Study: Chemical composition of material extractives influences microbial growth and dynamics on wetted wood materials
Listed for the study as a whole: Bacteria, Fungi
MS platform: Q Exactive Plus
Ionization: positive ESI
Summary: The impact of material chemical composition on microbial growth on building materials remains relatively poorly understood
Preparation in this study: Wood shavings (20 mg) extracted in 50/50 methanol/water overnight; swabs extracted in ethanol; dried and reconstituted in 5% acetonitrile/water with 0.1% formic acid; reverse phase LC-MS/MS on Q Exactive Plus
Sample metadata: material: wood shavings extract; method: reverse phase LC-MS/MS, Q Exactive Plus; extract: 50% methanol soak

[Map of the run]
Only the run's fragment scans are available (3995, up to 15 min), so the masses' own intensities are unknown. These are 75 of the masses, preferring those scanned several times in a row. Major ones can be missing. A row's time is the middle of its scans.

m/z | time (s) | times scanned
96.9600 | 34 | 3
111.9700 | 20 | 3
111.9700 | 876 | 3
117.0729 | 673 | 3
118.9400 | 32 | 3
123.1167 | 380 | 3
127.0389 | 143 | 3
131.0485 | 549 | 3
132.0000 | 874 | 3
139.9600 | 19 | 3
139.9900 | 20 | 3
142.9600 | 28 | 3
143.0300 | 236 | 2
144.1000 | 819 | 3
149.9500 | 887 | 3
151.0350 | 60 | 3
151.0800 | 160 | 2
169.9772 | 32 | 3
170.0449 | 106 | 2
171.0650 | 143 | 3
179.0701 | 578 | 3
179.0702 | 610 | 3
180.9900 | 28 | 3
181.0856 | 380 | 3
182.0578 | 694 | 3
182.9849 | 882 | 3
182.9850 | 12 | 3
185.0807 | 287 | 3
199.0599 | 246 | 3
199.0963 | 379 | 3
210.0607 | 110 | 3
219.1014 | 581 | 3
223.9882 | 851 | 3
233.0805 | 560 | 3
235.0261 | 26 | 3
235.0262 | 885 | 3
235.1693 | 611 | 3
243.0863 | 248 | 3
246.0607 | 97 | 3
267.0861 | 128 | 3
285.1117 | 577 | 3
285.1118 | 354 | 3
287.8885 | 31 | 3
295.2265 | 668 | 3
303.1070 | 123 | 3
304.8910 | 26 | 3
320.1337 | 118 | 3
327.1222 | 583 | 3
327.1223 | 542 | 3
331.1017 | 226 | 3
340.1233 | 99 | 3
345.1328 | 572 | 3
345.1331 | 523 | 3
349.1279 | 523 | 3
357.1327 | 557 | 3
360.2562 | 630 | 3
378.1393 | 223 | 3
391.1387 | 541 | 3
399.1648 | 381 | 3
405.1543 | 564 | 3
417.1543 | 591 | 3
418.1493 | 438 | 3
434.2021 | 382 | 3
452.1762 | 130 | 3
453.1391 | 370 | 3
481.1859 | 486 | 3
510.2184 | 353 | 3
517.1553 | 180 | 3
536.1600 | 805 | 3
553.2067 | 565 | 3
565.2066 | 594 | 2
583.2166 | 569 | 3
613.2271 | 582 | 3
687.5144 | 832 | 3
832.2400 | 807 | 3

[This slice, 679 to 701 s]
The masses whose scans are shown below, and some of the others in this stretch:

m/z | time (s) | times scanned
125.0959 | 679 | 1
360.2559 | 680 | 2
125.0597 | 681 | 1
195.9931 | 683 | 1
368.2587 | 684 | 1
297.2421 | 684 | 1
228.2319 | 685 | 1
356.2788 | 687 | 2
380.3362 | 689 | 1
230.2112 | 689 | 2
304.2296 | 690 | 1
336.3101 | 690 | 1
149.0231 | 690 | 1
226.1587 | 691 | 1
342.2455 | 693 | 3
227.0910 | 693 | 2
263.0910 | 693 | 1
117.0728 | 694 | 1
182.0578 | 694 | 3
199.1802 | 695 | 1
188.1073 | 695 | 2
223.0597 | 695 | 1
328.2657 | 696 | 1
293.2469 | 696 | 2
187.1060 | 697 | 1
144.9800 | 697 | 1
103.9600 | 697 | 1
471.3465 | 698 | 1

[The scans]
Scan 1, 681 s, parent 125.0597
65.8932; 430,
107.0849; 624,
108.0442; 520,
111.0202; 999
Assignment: Ion formula probably C7H9O2+.

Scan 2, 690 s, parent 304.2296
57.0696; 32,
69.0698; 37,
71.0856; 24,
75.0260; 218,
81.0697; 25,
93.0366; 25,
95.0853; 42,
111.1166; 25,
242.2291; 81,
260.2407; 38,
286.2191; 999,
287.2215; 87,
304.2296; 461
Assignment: Precursor loses H2O to 286.2191. Tentative formulas, best first: C16H34NO2S+ 0.64. The first would be C16H33NO2S as [M+H]+. If C16H34NO2S+: fragments: 286.2191 C16H32NOS+, 95.0853 C7H11+, 75.0260 C3H7S+. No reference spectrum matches.

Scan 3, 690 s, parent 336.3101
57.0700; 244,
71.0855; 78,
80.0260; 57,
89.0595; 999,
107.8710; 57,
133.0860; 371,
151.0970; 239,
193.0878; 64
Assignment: Likely Triethylene Glycol Monododecyl Ether, CCCCCCCCCCCCOCCOCCOCCO or a close isomer (C18H38O4, [M+NH4]+). Class: Organooxygen compounds.
Peak formulas, by exact mass:
  57.0700 C4H9+
  71.0855 C5H11+
  151.0970 C6H15O4+ (loss of C12H27N)

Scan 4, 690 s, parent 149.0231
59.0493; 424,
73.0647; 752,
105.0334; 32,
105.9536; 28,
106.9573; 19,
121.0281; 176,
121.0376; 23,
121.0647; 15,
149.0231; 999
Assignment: Ion formula C8H5O3+; adduct and structure open. A better scan would help confirm this.

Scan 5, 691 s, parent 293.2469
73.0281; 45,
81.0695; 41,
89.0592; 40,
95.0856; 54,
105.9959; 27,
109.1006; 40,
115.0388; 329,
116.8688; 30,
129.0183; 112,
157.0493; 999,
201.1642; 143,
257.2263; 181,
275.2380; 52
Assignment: Ion formula C19H33O2+; adduct and structure open. A better scan would help confirm this. Some main peaks are unassigned, so the spectrum may be mixed.

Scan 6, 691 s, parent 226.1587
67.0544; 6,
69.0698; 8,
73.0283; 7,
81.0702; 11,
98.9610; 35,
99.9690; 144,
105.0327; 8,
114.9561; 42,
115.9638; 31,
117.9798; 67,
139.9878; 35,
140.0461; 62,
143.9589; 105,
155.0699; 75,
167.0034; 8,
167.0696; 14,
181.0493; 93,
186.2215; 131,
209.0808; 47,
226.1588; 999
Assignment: Small ions: 81.0702 C6H9+, 69.0698 C5H9+. No formula scored well. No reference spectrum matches.

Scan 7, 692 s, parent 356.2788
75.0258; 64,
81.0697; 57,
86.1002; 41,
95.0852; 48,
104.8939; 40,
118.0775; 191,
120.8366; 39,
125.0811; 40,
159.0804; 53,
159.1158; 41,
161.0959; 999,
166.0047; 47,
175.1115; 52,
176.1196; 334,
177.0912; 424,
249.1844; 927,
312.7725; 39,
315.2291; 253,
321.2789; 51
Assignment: Tentatively 1,4-bis(2-tert-butylperoxypropan-2-yl)benzene, CC(C)(C)OOC(C)(C)c1ccc(C(C)(C)OOC(C)(C)C)cc1 (C20H34O4, [M+NH4]+).
Peak formulas, by exact mass:
  81.0697 C6H9+
  95.0852 C7H11+
  118.0775 C9H10+•
  159.0804 C11H11O+
  159.1158 C12H15+
  161.0959 C11H13O+
  175.1115 C12H15O+
  176.1196 C12H16O+•
  177.0912 C11H13O2+
Structure candidates for C20H34O4 [M+NH4]+, most likely first:
  0.55 1,4-bis(2-tert-butylperoxypropan-2-yl)benzene, CC(C)(C)OOC(C)(C)c1ccc(C(C)(C)OOC(C)(C)C)cc1
  0.45 something else

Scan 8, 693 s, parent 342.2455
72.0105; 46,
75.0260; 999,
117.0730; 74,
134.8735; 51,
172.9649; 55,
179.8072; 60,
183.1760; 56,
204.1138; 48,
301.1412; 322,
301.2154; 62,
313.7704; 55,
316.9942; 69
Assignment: Ion formula probably C19H36NO2S+. A better scan would help confirm this.
Peak formulas, by exact mass:
  75.0260 C3H7S+
  117.0730 C6H13S+

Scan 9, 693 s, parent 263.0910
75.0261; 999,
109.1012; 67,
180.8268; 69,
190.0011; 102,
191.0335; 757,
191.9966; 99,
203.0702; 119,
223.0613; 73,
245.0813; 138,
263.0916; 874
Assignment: C14H15O5+; most likely C14H14O5 as [M+H]+. No structure assigned.

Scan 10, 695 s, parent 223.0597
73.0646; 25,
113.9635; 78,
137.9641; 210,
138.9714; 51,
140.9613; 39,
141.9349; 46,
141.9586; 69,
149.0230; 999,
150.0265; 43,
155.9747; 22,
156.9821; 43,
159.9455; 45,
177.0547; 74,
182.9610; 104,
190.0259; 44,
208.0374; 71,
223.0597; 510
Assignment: C11H11O5+; most likely C11H10O5 as [M+H]+. No structure assigned. A better scan would help confirm this.
Peak formulas, by exact mass:
  149.0230 C8H5O3+ (loss of C3H6O2)
  177.0547 C10H9O3+ (loss of CH2O2)
  223.0597 precursor

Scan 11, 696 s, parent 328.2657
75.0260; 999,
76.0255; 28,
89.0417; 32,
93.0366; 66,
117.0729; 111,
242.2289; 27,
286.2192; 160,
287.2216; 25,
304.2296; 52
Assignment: Precursor loses C3H6 to 286.2192. Tentative formulas, best first: C19H38NOS+ 0.26. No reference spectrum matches.

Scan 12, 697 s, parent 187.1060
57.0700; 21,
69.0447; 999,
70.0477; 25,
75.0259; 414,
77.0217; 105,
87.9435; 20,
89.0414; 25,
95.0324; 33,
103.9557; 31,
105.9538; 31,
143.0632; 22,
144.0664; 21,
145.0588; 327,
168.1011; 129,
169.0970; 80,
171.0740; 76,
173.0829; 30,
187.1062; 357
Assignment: Precursor loses C3H6 to 145.0588. Small ions: 69.0447 C3H5N2+. No formula scored well. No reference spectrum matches.

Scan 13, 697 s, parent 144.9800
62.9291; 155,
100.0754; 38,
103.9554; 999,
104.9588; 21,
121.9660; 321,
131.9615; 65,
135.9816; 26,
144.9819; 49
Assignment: Reads as inorganic or metal-containing ion.

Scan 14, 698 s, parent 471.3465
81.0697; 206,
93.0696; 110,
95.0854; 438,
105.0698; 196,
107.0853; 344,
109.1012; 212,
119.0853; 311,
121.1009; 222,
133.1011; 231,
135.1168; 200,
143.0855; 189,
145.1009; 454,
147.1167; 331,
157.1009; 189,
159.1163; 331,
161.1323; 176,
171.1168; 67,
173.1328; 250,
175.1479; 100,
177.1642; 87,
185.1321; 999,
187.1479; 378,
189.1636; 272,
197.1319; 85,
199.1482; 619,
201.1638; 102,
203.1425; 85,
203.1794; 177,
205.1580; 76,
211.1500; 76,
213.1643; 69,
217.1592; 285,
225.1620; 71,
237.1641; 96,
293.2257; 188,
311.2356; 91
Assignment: [M+H]+ of C30H46O4. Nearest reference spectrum Machaerogenin, CC1(CO)CC2C3=CCC4C5(C)CCC(O)C(C)(C)C5CCC4(C)C3(C)CCC23CC1OC3=O; the fit is partial, so an isomer is as likely. Ambiguous: Dumortierigenin (CC1(C)CC(O)C23CC(OC2=O)C2(C)C(=CCC4C5(C)CCC(O)C(C)(C)C5CCC42C)C3C1) fits too. (Lipids and lipid-like molecules / Prenol lipids).
Peak formulas, by exact mass:
  95.0854 C7H11+
  105.0698 C8H9+
  107.0853 C8H11+
  109.1012 C8H13+
  119.0853 C9H11+
  121.1009 C9H13+
  133.1011 C10H13+
  135.1168 C10H15+
  143.0855 C11H11+
  145.1009 C11H13+
  147.1167 C11H15+
  157.1009 C12H13+
  159.1163 C12H15+
  161.1323 C12H17+
  171.1168 C13H15+
  173.1328 C13H17+
  175.1479 C13H19+
  177.1642 C13H21+
  185.1321 C14H17+
  187.1479 C14H19+
  189.1636 C14H21+
  197.1319 C15H17+
  199.1482 C15H19+
  201.1638 C15H21+
  203.1794 C15H23+
  205.1580 C14H21O+
  217.1592 C15H21O+

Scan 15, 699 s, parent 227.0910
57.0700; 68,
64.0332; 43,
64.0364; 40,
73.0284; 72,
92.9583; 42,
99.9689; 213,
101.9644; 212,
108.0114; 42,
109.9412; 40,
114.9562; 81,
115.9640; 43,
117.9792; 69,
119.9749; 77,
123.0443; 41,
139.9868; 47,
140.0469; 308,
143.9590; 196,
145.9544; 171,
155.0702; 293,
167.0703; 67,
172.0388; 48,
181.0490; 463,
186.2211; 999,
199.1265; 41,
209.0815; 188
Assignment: C11H15O5+; most likely C11H14O5 as [M+H]+. No structure assigned.

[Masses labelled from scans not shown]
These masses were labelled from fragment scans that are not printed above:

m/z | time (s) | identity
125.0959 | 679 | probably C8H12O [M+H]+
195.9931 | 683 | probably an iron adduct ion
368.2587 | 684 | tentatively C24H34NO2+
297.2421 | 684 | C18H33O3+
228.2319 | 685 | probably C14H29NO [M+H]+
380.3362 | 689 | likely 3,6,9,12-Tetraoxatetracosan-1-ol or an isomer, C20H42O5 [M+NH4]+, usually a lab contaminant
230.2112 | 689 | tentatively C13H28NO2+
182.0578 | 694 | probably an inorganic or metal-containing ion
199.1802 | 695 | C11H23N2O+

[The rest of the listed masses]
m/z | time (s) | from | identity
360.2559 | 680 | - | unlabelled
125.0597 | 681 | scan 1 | tentatively C7H9O2+
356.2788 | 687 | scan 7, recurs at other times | tentatively 1,4-bis(2-tert-butylperoxypropan-2-yl)benzene, C20H34O4 [M+NH4]+, usually a lab contaminant (perhaps background, or a peak's tail)
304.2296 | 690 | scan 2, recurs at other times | unlabelled (perhaps background, or a peak's tail)
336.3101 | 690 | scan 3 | likely Triethylene Glycol Monododecyl Ether or an isomer, C18H38O4 [M+NH4]+, usually a lab contaminant
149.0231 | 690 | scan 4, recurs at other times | probably C8H5O3+ (perhaps background, or a peak's tail)
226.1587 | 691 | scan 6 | unlabelled
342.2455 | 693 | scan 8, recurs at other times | tentatively C19H36NO2S+ (perhaps background, or a peak's tail)
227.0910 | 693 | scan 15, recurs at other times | probably C11H14O5 [M+H]+ (perhaps background, or a peak's tail)
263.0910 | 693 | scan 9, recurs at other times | probably C14H14O5 [M+H]+ (perhaps background, or a peak's tail)
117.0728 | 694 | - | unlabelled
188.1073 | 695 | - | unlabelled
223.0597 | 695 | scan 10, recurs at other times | probably C11H10O5 [M+H]+ (perhaps background, or a peak's tail)
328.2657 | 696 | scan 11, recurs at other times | unlabelled (perhaps background, or a peak's tail)
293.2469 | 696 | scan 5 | probably C19H33O2+ (the spectrum may be mixed)
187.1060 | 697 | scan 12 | unlabelled
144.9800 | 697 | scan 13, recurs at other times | probably an inorganic or metal-containing ion (perhaps background, or a peak's tail)
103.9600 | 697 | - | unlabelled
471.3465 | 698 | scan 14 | tentatively Machaerogenin or an isomer, C30H46O4 [M+H]+